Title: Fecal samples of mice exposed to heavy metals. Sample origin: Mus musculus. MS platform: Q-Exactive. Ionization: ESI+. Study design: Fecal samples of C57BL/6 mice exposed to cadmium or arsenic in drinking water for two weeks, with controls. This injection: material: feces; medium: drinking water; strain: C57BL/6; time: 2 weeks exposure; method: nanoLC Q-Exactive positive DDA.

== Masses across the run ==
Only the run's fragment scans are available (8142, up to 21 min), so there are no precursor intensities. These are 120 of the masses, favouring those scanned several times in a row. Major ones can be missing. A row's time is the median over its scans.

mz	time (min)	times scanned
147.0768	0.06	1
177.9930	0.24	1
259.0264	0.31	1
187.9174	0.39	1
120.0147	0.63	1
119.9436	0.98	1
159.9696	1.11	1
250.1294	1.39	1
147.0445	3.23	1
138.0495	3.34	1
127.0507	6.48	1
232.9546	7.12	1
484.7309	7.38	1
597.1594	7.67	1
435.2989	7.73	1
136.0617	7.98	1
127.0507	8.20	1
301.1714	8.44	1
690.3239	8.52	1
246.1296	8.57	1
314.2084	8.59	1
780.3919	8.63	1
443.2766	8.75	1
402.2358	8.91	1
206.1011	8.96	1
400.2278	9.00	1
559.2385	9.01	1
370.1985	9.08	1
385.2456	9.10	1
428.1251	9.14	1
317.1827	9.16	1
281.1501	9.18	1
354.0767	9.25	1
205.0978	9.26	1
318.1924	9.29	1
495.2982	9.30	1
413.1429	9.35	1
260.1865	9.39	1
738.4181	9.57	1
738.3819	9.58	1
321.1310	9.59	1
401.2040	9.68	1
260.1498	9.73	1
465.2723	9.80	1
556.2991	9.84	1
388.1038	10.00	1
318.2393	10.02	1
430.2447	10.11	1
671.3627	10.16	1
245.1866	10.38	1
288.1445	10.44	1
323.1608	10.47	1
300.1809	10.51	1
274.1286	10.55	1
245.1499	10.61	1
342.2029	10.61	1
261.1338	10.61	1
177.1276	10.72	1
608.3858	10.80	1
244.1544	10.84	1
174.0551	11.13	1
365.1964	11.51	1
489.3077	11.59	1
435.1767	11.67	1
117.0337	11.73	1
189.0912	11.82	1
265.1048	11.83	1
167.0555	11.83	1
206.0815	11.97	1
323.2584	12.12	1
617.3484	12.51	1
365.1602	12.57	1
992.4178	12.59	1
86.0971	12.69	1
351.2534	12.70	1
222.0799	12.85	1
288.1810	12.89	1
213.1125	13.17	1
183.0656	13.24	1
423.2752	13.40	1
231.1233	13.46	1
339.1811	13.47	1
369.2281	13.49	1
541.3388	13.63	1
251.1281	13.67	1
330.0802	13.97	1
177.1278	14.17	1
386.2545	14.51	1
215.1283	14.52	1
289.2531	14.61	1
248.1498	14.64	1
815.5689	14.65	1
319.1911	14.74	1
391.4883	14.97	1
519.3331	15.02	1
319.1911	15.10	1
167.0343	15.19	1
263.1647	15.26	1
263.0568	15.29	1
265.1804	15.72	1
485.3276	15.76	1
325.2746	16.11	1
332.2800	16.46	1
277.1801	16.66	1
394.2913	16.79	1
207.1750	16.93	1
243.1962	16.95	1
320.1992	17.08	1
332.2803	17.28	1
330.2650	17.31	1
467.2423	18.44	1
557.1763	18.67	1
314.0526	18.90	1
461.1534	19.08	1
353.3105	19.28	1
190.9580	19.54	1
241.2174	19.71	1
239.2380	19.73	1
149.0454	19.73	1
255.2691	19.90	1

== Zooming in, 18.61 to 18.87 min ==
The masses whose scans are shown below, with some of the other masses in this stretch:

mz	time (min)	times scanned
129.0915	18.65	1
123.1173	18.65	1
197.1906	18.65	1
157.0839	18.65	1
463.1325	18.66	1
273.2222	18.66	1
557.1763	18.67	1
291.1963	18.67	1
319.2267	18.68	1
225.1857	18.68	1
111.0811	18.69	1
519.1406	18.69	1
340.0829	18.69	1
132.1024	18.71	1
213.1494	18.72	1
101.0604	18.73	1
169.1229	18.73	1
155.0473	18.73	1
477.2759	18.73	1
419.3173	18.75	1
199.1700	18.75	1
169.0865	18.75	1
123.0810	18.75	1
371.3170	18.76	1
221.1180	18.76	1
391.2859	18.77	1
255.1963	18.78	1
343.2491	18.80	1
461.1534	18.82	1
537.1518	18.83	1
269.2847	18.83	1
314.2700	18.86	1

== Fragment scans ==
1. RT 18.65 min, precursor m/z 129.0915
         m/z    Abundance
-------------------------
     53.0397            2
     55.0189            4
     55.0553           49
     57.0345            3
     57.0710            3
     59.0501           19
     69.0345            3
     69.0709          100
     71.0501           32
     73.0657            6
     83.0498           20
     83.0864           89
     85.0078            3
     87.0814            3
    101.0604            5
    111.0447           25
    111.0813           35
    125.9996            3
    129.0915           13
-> Fragment formulas: 111.0813 C7H11O+, 83.0864 C6H11+, 69.0709 C5H9+, 55.0553 C4H7+. Ion C7H13O2+, likely [M+H]+ of C7H12O2; structure open. Estimated probability 0.90.

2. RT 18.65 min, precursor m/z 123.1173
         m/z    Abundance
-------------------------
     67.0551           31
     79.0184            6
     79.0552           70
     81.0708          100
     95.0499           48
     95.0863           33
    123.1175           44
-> Fragments: 95.0863 C7H11+, 81.0708 C6H9+, 79.0552 C6H7+, 67.0551 C5H7+. Composition C9H15+; not identified further. May be an in-source fragment. Estimated probability 1.00.

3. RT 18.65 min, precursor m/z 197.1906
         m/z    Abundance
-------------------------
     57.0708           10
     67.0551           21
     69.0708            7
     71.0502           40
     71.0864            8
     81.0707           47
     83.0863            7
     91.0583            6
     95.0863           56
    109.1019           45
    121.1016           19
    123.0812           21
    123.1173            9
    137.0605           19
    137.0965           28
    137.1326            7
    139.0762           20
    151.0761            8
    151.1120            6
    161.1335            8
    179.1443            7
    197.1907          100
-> Peaks explained: 109.1019 C8H13+, 95.0863 C7H11+, 81.0707 C6H9+. Composition C13H25O+; not identified further. May be an in-source fragment. Estimated probability 1.00.

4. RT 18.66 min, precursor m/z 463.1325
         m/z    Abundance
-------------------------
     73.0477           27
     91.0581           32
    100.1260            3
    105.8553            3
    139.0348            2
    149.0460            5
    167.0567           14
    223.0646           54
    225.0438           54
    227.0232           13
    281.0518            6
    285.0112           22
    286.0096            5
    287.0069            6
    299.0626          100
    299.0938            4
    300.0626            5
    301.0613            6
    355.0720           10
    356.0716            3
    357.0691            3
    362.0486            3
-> Reads as siloxane background ion. Estimated probability 0.90.

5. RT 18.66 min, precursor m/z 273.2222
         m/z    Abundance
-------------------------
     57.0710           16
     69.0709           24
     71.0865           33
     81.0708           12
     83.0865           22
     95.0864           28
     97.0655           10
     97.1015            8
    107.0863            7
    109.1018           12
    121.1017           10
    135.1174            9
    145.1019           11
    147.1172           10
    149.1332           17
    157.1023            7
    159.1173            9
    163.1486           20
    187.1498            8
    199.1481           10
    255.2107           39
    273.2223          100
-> Assigned product ions: 95.0864 C7H11+, 71.0865 C5H11+, 69.0709 C5H9+. Composition C19H29O+; not identified further. Estimated probability 0.99.

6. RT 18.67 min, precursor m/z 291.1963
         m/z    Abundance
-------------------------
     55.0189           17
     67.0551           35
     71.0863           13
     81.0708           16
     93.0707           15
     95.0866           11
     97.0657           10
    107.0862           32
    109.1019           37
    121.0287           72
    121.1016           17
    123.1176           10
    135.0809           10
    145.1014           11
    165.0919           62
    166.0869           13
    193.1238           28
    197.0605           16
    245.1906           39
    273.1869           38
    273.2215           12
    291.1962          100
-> Peaks explained: 273.1869 C18H25O2+, 245.1906 C17H25O+, 165.0919 C10H13O2+, 121.0287 C7H5O2+, 109.1019 C8H13+, 67.0551 C5H7+. Composition C18H27O3+; not identified further. Estimated probability 0.99.

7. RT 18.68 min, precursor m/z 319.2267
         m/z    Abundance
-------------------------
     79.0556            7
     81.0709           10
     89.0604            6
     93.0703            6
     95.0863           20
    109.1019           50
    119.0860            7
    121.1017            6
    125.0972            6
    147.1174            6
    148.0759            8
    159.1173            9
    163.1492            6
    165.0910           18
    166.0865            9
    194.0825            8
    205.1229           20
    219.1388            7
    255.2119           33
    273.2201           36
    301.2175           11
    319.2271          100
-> Assigned product ions: 255.2119 C19H27+, 109.1019 C8H13+, 95.0863 C7H11+. Composition C20H31O3+; not identified further. Estimated probability 1.00.
Structure candidates, most likely first:
- 7% Isosteviol, CC12CCC3C(CCC4C(C)(C(=O)O)CCCC34C)(CC1=O)C2 as [M+H]+
- 6% CC1(C(=O)O)CCCC2(C)C3CCC4CC3(CCC12)CC4(O)CO as [M+H-H2O]+
- 5% Steviol, C=C1CC23CCC4C(C)(C(=O)O)CCCC4(C)C2CCC1(O)C3 as [M+H]+
- 82% other

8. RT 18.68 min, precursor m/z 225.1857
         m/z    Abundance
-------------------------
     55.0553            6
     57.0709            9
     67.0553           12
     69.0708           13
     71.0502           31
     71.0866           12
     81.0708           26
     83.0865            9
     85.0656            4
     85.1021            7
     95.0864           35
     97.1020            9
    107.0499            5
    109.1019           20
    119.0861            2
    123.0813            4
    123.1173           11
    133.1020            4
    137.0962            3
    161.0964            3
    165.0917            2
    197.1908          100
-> Composition C14H25O2+; not identified further. Estimated probability 1.00. Likely class: Fatty Acyls.

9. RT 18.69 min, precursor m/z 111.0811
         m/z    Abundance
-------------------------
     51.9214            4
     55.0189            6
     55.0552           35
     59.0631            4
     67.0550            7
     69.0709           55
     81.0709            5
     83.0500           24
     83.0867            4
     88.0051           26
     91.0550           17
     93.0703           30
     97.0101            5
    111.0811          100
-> Assigned product ions: 93.0703 C7H9+, 83.0500 C5H7O+, 69.0709 C5H9+, 55.0552 C4H7+. Composition C7H11O+; not identified further. Estimated probability 0.99.

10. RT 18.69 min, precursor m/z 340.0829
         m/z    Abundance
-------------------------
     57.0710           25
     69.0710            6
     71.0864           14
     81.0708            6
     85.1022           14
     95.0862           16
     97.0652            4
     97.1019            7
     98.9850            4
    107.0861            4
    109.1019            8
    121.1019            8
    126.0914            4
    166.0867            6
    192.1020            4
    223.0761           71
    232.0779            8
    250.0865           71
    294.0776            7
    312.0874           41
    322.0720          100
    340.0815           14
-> Ion C18H14NO6+, likely [M+H]+ of C18H13NO6; structure open. Estimated probability 0.83.
Structure candidates for C18H13NO6 [M+H]+, most likely first:
- 18% O=C(O)c1ccc2c(c1)C(=O)N(C(Cc1ccccc1)C(=O)O)C2=O
- 10% 3,4-bis(4-hydroxyphenyl)-1H-pyrrole-2,5-dicarboxylic acid, O=C(O)c1[nH]c(C(=O)O)c(-c2ccc(O)cc2)c1-c1ccc(O)cc1
- 72% other

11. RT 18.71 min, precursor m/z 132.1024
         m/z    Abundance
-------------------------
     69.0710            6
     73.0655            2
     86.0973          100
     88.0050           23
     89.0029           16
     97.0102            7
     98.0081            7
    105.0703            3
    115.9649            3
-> Peaks explained: 86.0973 C5H12N+, 69.0710 C5H9+. Ion C6H14NO2+, likely [M+H]+ of C6H13NO2; structure open. Estimated probability 1.00.
Structure candidates for C6H13NO2 [M+H]+, most likely first:
- 13% Leucine, CC(C)CC(N)C(=O)O
- 6% Isoleucine, CCC(C)C(N)C(=O)O
- 4% Norleucine, CCCCC(N)C(=O)O
- 77% other

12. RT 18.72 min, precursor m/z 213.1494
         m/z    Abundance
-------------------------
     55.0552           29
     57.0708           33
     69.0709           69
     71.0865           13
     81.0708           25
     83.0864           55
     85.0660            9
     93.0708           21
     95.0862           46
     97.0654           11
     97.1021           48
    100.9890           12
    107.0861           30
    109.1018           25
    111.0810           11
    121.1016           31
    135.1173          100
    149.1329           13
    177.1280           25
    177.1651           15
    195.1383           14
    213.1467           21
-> Fragment formulas: 135.1173 C10H15+, 69.0709 C5H9+. Composition C12H21O3+; not identified further. Estimated probability 1.00.

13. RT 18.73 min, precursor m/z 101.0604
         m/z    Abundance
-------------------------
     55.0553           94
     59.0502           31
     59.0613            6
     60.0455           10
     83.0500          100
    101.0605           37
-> Assigned ions: 83.0500 C5H7O+, 59.0502 C3H7O+, 55.0553 C4H7+. Composition C5H9O2+; not identified further. Estimated probability 1.00. Likely class: Lactones.

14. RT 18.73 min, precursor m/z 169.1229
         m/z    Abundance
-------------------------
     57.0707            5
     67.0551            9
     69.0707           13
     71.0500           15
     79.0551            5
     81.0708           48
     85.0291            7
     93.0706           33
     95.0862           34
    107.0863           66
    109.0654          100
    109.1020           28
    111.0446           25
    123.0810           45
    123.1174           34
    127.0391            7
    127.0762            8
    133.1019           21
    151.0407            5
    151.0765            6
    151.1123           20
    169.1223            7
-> Peaks explained: 109.0654 C7H9O+, 107.0863 C8H11+, 81.0708 C6H9+. Composition C10H17O2+; not identified further. Estimated probability 1.00.

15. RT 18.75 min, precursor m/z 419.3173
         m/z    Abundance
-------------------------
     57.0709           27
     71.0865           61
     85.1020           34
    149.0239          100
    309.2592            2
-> Peaks explained: 149.0239 C8H5O3+, 85.1020 C6H13+, 71.0865 C5H11+. Level 4: C26H42O4 | [M+H]+.

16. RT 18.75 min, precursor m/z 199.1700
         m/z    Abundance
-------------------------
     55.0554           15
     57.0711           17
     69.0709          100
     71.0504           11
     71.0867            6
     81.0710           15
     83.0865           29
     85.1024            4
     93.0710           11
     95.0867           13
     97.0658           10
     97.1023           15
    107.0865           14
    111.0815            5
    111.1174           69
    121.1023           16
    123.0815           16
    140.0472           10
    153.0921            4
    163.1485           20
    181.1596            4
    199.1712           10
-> Fragment formulas: 163.1485 C12H19+, 121.1023 C9H13+, 111.1174 C8H15+, 83.0865 C6H11+, 69.0709 C5H9+, 57.0711 C4H9+. Composition C12H23O2+; not identified further. Estimated probability 1.00.

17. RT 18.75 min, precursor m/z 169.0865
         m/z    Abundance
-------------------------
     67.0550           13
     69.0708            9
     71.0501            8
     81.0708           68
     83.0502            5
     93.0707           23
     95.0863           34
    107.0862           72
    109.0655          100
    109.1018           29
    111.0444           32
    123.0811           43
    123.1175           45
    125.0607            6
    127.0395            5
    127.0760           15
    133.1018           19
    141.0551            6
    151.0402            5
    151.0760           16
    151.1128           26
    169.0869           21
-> Ion C9H13O3+, likely [M+H]+ of C9H12O3; structure open. Estimated probability 0.78.

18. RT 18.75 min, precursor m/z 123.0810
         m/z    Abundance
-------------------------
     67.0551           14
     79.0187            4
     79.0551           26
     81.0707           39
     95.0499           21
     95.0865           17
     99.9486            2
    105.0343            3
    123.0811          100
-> Fragment formulas: 81.0707 C6H9+, 79.0551 C6H7+. Ion C8H11O+, likely [M+H]+ of C8H10O; structure open. Estimated probability 0.99.
Structure candidates for C8H10O [M+H]+, most likely first:
- 7% 4-Ethylphenol, CCc1ccc(O)cc1
- 7% 1-Phenylethanol, CC(O)c1ccccc1
- 4% 2-Ethylphenol, CCc1ccccc1O
- 3% 2-Methylbenzyl alcohol, Cc1ccccc1CO
- 79% other

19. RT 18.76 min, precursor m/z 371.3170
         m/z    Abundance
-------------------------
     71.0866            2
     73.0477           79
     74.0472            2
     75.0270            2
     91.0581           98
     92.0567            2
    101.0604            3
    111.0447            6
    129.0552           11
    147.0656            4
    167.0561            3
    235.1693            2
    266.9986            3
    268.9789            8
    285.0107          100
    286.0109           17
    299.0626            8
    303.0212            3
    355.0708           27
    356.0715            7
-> Fragment formulas: 129.0552 C6H9O3+, 111.0447 C6H7O2+. Composition C22H43O4+; not identified further. Some main peaks are unassigned, so the spectrum may be mixed.

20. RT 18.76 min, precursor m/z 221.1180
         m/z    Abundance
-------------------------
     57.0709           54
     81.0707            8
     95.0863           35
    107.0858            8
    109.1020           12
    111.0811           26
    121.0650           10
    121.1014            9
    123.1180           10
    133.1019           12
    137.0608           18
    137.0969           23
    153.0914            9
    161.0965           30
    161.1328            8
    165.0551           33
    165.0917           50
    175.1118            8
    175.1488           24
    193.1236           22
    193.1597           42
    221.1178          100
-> Assigned product ions: 165.0917 C10H13O2+, 57.0709 C4H9+. Composition C13H17O3+; not identified further. Estimated probability 1.00.

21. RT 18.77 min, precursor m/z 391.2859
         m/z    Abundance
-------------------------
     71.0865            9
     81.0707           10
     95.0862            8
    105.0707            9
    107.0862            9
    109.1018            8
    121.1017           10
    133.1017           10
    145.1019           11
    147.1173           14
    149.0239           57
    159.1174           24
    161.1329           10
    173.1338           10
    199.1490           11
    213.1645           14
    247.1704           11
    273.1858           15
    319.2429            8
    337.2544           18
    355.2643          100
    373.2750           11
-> Fragments: 355.2643 C24H35O2+, 159.1174 C12H15+, 149.0239 C8H5O3+. Ion C24H39O4+, likely [M+H]+ of C24H38O4; structure open. Estimated probability 0.78. Likely class: Steroids and steroid derivatives.
Structure candidates for C24H38O4 [M+H]+, most likely first:
- 9% CC(CCC(=O)O)C1CCC2C3CC(=O)C4CC(O)CCC4(C)C3CCC12C
- 5% 3beta,7beta-Dihydroxychol-5-en-24-oic Acid, CC(CCC(=O)O)C1CCC2C3C(O)C=C4CC(O)CCC4(C)C3CCC12C
- 86% other

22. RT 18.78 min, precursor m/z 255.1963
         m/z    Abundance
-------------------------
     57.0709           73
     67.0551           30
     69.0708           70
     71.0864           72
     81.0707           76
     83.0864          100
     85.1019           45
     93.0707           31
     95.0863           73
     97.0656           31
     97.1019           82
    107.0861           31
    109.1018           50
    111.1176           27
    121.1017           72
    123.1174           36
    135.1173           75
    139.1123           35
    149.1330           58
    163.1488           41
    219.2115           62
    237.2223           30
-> Assigned product ions: 97.1019 C7H13+, 83.0864 C6H11+, 81.0707 C6H9+. Composition C15H27O3+; not identified further. Estimated probability 1.00.

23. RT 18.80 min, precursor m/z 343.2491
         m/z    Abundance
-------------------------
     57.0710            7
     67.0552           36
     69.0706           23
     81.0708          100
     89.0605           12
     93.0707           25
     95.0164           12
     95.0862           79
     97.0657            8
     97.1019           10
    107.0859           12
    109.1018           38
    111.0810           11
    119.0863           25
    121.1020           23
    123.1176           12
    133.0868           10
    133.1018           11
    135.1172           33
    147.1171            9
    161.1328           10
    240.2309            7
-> Assigned product ions: 109.1018 C8H13+, 95.0862 C7H11+, 81.0708 C6H9+, 67.0552 C5H7+. Ion C19H35O5+, likely [M+H]+ of C19H34O5; structure open. Estimated probability 0.81.

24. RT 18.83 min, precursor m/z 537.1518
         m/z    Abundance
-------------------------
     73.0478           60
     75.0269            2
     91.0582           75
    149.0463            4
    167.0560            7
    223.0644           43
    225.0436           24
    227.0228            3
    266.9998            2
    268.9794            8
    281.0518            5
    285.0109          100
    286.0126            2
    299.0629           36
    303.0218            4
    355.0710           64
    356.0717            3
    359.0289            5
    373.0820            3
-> Reads as siloxane background ion. Estimated probability 0.95.

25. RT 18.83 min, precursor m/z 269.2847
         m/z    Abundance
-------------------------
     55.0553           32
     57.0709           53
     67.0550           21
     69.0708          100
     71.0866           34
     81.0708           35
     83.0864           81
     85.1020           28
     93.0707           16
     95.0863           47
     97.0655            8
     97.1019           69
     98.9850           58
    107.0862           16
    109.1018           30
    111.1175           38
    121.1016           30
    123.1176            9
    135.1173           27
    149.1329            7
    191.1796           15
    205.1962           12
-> Fragment formulas: 97.1019 C7H13+, 83.0864 C6H11+, 69.0708 C5H9+, 57.0709 C4H9+. Ion C18H37O+, likely [M+H]+ of C18H36O; structure open. Estimated probability 0.91.

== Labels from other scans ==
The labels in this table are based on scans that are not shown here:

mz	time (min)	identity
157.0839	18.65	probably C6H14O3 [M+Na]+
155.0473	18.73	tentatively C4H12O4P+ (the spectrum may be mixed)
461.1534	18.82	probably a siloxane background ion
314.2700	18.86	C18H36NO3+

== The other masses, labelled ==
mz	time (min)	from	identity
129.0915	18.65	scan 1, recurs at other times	probably C7H12O2 [M+H]+ (perhaps background, or a peak's tail)
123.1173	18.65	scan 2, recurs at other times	C9H15+ (perhaps background, or a peak's tail)
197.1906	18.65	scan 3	C13H25O+
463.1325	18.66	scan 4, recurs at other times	probably a siloxane background ion (perhaps background, or a peak's tail)
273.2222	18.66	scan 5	C19H29O+
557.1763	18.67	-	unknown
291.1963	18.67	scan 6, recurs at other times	C18H27O3+ (perhaps background, or a peak's tail)
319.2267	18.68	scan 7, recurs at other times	C20H31O3+ (perhaps background, or a peak's tail)
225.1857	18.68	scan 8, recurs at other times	C14H25O2+ (perhaps background, or a peak's tail)
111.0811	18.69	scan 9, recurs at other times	C7H11O+ (perhaps background, or a peak's tail)
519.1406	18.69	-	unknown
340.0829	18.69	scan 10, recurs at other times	probably C18H13NO6 [M+H]+ (perhaps background, or a peak's tail)
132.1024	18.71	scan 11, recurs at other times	probably C6H13NO2 [M+H]+ (perhaps background, or a peak's tail)
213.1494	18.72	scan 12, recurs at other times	C12H21O3+ (perhaps background, or a peak's tail)
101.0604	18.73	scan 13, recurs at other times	C5H9O2+ (perhaps background, or a peak's tail)
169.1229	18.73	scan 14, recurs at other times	C10H17O2+ (perhaps background, or a peak's tail)
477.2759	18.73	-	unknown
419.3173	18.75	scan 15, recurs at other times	probably C26H42O4 [M+H]+ (perhaps background, or a peak's tail)
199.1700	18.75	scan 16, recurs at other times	C12H23O2+ (perhaps background, or a peak's tail)
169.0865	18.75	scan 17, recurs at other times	probably C9H12O3 [M+H]+ (perhaps background, or a peak's tail)
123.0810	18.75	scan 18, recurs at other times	probably C8H10O [M+H]+ (perhaps background, or a peak's tail)
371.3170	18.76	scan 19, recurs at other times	probably C22H43O4+ (the spectrum may be mixed) (perhaps background, or a peak's tail)
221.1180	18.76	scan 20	C13H17O3+
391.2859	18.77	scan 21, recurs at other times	probably C24H38O4 [M+H]+ (perhaps background, or a peak's tail)
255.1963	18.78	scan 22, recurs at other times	C15H27O3+ (perhaps background, or a peak's tail)
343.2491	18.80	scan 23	probably C19H34O5 [M+H]+
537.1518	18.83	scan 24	probably a siloxane background ion
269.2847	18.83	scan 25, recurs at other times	probably C18H36O [M+H]+ (perhaps background, or a peak's tail)